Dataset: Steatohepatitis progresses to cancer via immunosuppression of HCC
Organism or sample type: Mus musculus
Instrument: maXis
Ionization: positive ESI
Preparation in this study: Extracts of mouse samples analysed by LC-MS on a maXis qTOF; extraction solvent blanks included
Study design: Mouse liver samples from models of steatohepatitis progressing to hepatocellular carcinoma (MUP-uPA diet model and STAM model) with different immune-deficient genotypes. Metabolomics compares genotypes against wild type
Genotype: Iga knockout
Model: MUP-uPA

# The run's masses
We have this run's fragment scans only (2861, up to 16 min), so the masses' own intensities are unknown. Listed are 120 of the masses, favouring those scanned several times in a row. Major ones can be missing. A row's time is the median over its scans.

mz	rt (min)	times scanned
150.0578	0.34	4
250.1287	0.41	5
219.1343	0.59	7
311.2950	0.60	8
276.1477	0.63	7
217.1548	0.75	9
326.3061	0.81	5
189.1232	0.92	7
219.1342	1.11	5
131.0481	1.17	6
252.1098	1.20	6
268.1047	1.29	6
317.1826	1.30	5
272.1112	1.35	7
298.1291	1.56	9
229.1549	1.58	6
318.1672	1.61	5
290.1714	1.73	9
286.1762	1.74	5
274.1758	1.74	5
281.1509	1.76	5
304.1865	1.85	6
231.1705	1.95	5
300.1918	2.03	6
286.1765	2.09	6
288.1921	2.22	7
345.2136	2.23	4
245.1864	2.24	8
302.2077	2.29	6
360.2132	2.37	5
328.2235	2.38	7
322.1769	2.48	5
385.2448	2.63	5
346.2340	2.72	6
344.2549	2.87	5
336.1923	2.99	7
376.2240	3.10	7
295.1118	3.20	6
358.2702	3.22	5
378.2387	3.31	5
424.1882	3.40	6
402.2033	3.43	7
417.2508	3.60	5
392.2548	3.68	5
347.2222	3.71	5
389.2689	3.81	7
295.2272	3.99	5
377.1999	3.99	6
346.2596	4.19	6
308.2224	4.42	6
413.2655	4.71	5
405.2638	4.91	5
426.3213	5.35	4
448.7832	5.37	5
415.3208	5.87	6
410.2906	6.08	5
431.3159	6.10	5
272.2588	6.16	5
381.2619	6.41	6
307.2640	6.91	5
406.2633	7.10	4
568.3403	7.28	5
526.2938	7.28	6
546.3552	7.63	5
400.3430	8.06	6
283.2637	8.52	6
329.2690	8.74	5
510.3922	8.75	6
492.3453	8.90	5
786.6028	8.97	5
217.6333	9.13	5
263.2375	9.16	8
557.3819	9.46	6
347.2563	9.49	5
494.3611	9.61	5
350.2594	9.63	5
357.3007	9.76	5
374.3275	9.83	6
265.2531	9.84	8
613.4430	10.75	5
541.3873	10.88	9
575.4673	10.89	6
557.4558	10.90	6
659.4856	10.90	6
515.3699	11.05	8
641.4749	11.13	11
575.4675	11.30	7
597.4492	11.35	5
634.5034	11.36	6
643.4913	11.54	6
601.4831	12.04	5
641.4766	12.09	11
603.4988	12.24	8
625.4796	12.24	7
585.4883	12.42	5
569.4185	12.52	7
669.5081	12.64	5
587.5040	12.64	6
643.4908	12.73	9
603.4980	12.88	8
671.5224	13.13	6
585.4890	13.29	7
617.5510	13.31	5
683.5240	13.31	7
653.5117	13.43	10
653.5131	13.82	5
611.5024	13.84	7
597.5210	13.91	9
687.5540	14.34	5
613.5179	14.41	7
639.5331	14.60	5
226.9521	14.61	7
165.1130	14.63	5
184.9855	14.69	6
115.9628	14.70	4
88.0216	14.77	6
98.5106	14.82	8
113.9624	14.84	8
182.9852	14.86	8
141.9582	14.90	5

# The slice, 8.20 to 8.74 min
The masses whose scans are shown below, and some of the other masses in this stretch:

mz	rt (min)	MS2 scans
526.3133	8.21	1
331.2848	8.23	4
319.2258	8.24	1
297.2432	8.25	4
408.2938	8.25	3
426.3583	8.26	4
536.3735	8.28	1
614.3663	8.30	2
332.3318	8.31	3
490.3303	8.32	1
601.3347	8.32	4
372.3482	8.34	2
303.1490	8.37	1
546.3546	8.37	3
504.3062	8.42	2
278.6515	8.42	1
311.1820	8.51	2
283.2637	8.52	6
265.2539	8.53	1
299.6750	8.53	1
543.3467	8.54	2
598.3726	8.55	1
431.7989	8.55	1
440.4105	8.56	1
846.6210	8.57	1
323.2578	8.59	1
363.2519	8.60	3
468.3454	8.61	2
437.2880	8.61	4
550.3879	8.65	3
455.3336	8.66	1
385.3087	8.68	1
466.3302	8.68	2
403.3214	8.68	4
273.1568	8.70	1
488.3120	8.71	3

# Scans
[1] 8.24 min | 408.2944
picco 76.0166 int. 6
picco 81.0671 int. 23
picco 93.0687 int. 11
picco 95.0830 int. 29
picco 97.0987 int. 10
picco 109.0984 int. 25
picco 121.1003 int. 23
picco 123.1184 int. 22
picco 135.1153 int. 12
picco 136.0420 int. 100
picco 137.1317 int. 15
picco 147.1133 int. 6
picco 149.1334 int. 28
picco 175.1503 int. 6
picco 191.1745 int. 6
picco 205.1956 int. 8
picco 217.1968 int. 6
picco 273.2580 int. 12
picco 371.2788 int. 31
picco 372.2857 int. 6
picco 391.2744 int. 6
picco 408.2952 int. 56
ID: Small ions: 137.1317 C10H17+, 121.1003 C9H13+, 93.0687 C7H9+.

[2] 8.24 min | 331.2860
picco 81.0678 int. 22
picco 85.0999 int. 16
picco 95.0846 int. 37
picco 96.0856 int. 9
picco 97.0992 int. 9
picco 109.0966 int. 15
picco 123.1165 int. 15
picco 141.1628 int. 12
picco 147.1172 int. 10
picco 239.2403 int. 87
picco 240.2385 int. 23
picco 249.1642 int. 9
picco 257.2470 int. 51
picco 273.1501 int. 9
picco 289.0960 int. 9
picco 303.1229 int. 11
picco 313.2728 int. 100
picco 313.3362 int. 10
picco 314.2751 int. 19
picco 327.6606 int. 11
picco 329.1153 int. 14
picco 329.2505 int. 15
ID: Likely formula C19H38O4 ([M+H]+, ion C19H39O4+).

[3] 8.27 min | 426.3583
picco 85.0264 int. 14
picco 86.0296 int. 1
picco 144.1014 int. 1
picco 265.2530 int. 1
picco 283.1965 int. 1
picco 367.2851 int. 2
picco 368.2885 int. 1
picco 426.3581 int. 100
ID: The ion is C25H48NO4+. A better scan would help confirm this.

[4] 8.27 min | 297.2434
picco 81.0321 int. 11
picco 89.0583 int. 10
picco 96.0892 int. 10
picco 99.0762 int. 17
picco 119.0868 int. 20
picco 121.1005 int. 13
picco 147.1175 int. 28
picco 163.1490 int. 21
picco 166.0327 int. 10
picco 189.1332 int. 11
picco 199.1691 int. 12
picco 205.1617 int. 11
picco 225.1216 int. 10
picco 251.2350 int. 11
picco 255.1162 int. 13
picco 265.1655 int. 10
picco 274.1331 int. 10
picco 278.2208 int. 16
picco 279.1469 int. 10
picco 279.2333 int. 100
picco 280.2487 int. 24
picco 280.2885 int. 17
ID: The ion is C18H33O3+.

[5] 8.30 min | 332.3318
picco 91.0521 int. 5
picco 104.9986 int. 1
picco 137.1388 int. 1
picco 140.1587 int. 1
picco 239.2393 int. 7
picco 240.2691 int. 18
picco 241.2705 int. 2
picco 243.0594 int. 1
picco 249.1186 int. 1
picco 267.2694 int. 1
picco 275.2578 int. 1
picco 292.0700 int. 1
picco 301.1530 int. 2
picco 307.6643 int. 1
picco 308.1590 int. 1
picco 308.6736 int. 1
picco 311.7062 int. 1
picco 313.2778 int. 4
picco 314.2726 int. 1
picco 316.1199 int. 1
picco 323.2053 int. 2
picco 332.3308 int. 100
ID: Best ion formula, uncertain: C23H42N+.

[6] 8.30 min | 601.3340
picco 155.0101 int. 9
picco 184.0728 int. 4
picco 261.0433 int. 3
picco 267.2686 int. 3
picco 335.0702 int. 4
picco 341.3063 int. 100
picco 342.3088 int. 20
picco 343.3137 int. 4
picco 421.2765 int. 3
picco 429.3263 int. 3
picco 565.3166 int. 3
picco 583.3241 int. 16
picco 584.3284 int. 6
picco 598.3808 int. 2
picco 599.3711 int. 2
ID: The ion is C27H54O12P+. A better scan would help confirm this.

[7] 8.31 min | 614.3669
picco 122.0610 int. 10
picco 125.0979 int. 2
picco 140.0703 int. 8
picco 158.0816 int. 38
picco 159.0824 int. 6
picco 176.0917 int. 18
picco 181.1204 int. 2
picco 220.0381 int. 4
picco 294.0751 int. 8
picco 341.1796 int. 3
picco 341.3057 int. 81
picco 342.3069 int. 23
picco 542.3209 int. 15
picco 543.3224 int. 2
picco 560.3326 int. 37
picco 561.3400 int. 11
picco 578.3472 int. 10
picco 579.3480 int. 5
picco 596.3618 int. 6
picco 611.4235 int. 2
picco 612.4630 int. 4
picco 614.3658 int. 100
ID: Losses from the precursor: 3 H2O to 560.3326. Small ions: 140.0703 C7H10NO2+.

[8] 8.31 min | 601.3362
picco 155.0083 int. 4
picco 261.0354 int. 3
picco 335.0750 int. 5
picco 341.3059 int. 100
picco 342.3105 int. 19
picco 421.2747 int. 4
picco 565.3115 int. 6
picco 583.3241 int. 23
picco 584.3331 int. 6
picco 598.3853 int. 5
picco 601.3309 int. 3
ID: The ion is C27H54O12P+. A better scan would help confirm this.

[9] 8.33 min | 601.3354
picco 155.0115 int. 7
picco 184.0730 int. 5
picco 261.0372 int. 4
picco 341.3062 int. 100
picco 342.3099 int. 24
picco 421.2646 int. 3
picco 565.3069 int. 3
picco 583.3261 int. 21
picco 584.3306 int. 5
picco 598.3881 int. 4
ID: The ion is C27H54O12P+. A better scan would help confirm this.

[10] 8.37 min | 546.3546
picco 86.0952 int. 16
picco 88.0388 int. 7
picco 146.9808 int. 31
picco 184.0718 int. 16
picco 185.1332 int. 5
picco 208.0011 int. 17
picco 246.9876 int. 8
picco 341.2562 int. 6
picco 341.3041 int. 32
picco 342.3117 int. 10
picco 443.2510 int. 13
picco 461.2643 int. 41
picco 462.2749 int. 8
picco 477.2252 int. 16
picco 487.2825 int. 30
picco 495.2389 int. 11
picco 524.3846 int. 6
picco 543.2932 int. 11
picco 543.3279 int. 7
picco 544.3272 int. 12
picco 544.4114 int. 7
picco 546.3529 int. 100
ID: Best ion formula, uncertain: C26H54NNaO7P+.

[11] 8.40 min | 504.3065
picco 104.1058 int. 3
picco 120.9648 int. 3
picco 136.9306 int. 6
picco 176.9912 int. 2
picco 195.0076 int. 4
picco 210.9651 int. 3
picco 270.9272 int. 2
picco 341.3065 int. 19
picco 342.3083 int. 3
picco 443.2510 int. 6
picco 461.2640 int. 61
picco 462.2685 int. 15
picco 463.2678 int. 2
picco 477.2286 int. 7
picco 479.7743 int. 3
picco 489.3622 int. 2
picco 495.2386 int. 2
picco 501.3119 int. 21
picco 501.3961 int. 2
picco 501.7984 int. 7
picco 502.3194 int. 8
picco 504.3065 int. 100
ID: The ion is C23H48NNaO7P+. A better scan would help confirm this.

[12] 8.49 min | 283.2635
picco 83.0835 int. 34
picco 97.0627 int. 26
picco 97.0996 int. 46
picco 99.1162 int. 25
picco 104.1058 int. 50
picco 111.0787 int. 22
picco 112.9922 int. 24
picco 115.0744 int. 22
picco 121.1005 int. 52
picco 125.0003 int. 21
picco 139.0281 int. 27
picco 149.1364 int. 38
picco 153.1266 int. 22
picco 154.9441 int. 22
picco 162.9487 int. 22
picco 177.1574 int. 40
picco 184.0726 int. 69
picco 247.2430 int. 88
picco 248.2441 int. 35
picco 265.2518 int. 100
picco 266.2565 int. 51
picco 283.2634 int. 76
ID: Losses from the precursor: H2O to 265.2518. Small ions: 153.1266 C10H17O+, 99.1162 C7H15+.

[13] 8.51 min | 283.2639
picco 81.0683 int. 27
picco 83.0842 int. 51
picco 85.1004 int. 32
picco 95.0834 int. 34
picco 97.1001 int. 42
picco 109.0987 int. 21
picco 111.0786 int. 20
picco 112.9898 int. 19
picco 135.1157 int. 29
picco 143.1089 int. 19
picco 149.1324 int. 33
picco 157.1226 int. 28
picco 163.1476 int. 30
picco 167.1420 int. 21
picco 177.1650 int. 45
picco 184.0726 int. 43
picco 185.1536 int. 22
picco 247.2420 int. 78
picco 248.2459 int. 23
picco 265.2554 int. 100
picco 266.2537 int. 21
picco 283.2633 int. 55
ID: Losses from the precursor: 2 H2O to 247.2420. Small ions: 97.1001 C7H13+, 85.1004 C6H13+.

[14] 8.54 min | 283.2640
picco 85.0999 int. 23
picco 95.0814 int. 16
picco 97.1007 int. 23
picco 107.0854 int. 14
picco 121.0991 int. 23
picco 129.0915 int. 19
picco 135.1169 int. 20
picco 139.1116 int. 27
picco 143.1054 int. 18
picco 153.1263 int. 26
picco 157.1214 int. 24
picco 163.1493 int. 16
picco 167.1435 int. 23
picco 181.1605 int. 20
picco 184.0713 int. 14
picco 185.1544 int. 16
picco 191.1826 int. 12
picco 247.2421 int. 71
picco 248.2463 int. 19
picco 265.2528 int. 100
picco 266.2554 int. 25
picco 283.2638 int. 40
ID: The ion is C18H35O2+. A better scan would help confirm this.

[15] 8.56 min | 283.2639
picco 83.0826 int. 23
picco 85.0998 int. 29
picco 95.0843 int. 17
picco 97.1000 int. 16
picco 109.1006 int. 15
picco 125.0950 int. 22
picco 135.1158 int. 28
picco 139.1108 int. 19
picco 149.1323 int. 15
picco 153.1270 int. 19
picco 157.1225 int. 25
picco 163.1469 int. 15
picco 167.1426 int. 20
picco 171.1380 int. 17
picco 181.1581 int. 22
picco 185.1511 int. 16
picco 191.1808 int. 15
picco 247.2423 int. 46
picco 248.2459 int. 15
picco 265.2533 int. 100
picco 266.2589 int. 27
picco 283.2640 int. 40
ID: The ion is C18H35O2+.

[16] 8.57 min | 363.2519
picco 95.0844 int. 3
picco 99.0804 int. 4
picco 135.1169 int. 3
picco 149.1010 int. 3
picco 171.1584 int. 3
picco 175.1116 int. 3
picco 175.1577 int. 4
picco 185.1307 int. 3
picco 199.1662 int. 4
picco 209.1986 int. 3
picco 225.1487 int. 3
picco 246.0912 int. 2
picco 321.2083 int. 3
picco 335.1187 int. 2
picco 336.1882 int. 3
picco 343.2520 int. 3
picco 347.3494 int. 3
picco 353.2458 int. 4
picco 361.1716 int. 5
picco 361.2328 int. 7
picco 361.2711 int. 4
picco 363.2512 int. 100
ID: Best ion formula, uncertain: C22H35O4+. A better scan would help confirm this.

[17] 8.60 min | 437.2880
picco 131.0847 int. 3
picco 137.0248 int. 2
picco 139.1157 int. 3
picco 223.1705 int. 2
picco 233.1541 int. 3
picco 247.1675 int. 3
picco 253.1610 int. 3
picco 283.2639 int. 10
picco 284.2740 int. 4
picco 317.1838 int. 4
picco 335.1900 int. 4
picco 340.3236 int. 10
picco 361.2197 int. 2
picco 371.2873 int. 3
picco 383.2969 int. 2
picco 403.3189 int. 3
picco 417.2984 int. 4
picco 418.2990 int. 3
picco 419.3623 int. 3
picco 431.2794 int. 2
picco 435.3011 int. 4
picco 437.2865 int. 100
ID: Small ions: 131.0847 C10H11+.

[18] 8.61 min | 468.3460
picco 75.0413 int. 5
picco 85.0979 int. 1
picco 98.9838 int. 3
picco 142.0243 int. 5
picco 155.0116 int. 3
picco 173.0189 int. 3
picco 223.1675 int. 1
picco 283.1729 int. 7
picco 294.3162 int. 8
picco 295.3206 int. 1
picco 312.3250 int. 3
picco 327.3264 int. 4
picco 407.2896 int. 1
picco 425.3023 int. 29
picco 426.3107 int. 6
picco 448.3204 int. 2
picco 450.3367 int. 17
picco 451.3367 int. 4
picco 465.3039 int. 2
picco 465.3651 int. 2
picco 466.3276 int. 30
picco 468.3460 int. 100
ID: Ranked ion formulas (unconfirmed): C30H46NO3+, score 0.55. Under C30H46NO3+: fragment formulas: 450.3367 C30H44NO2+, 425.3023 C28H41O3+, 223.1675 C14H23O2+.

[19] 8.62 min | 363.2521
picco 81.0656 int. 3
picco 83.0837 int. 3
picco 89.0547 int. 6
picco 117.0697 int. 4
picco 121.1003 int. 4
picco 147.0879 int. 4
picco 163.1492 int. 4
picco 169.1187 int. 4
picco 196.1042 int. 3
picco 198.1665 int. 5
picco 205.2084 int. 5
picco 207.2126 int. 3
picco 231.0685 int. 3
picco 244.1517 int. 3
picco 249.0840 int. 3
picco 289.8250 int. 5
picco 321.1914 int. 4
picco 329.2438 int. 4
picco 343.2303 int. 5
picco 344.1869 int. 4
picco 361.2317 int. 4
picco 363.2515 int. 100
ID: Best ion formula, uncertain: C22H35O4+. A better scan would help confirm this.

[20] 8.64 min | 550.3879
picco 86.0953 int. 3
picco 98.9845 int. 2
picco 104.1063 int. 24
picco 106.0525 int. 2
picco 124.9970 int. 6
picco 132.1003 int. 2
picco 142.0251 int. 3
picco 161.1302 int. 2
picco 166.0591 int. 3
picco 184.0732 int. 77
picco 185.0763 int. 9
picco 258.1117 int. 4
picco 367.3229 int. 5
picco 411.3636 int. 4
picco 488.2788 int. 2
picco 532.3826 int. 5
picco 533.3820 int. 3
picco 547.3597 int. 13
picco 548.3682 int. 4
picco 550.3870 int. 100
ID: Fragments are those of a lysophosphatidylcholine. Mass fits LPC 20:1, C28H56NO7P, as [M+H]+. Double-bond position and branching are not determined.
Assigned peaks: m/z 86.0953 C5H12N+; m/z 104.1063 C5H14NO+; m/z 142.0251 C2H9NO4P+; m/z 184.0732 C5H15NO4P+; m/z 550.3870 C28H57NO7P+ (precursor)

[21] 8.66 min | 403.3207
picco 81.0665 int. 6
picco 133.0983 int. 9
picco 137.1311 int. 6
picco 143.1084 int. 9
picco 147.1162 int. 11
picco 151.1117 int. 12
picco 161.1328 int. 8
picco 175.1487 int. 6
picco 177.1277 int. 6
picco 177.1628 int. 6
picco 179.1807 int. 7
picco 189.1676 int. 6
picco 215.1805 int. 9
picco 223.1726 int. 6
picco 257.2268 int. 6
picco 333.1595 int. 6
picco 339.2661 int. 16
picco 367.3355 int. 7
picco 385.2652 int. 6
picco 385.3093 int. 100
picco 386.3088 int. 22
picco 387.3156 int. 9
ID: The ion is C26H43O3+. Estimated probability 0.99. Class: Steroids and steroid derivatives.
Assigned peaks: m/z 137.1311 C10H17+; m/z 147.1162 C11H15+; m/z 151.1117 C10H15O+; m/z 177.1628 C13H21+; m/z 339.2661 C24H35O+; m/z 385.3093 C26H41O2+ (H2O lost)

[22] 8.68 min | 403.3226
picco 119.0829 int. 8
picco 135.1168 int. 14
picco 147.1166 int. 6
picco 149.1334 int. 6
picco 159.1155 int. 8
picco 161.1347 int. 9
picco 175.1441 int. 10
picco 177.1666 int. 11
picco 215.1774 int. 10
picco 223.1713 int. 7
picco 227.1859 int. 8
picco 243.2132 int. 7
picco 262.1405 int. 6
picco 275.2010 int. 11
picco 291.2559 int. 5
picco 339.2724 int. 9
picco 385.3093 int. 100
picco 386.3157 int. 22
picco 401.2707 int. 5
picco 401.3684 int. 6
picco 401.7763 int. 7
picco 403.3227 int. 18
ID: The ion is C26H43O3+. Estimated probability 0.93. Class: Steroids and steroid derivatives.
Assigned peaks: m/z 135.1168 C10H15+; m/z 147.1166 C11H15+; m/z 159.1155 C12H15+; m/z 215.1774 C16H23+; m/z 385.3093 C26H41O2+ (H2O lost); m/z 386.3157 C26H42O2+•; m/z 403.3227 C26H43O3+ (precursor)

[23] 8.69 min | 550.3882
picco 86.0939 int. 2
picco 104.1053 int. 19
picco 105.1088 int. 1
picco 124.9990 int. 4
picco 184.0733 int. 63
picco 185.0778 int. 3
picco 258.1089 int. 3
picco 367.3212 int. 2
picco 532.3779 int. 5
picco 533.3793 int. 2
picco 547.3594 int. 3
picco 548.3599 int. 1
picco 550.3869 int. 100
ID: LPC 20:1, C28H56NO7P, [M+H]+; lysophosphatidylcholine by its class-specific fragments. Double-bond position and branching are not determined.
Assigned peaks: m/z 124.9990 C2H6O4P+; m/z 184.0733 C5H15NO4P+; m/z 258.1089 C8H21NO6P+; m/z 550.3869 C28H57NO7P+ (precursor)

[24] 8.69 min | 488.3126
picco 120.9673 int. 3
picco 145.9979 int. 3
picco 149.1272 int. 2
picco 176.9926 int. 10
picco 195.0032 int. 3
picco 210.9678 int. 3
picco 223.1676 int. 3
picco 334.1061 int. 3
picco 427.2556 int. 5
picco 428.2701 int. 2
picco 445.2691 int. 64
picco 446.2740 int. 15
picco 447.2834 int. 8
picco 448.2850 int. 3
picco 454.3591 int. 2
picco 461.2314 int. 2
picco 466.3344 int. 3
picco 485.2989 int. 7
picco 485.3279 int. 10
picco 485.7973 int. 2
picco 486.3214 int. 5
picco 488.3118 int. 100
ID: Ranked ion formulas (unconfirmed): C27H42N3O5+, score 0.09.

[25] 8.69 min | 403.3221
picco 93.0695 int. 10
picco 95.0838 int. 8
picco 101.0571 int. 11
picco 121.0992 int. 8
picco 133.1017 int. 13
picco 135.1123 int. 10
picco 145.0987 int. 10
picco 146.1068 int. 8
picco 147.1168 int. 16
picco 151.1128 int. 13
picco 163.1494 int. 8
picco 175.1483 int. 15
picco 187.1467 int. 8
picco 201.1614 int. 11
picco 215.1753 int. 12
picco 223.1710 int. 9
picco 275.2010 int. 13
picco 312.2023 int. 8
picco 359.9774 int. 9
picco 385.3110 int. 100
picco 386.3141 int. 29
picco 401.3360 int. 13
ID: The ion is C26H43O3+.

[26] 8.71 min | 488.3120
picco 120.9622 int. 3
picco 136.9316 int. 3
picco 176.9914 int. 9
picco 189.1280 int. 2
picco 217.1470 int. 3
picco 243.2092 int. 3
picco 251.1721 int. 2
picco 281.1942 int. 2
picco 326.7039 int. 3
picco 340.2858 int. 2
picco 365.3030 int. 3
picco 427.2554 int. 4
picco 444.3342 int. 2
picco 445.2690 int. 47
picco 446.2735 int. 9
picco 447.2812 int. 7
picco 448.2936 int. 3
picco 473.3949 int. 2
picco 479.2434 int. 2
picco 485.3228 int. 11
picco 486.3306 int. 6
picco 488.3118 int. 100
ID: Ranked ion formulas (unconfirmed): C23H48NNaO6P+, score 0.10.

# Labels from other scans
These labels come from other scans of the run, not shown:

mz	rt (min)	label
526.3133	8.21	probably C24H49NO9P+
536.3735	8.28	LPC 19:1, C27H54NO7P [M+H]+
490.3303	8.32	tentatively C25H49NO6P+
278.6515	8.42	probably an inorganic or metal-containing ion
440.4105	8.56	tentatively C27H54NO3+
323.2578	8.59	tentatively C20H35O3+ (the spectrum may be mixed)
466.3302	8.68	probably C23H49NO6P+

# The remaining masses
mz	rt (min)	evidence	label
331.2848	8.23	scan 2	probably C19H38O4 [M+H]+
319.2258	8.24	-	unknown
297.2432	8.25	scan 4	probably C18H33O3+
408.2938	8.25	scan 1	unknown
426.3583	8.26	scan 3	probably C25H48NO4+
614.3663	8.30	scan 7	unknown
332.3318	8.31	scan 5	tentatively C23H42N+
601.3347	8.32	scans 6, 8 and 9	probably C27H54O12P+
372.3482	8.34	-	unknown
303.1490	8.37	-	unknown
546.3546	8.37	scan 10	tentatively C26H54NNaO7P+
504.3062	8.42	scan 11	probably C23H48NNaO7P+
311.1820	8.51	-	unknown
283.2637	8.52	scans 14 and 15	probably C18H35O2+
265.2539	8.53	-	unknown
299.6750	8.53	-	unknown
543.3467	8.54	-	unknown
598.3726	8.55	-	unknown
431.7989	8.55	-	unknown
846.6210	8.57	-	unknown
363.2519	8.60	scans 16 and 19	tentatively C22H35O4+
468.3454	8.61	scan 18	unknown
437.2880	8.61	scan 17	unknown
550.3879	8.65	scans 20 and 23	LPC 20:1, C28H56NO7P [M+H]+
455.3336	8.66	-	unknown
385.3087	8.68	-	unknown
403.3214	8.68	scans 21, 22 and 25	C26H43O3+
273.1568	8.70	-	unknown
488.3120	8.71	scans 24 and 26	unknown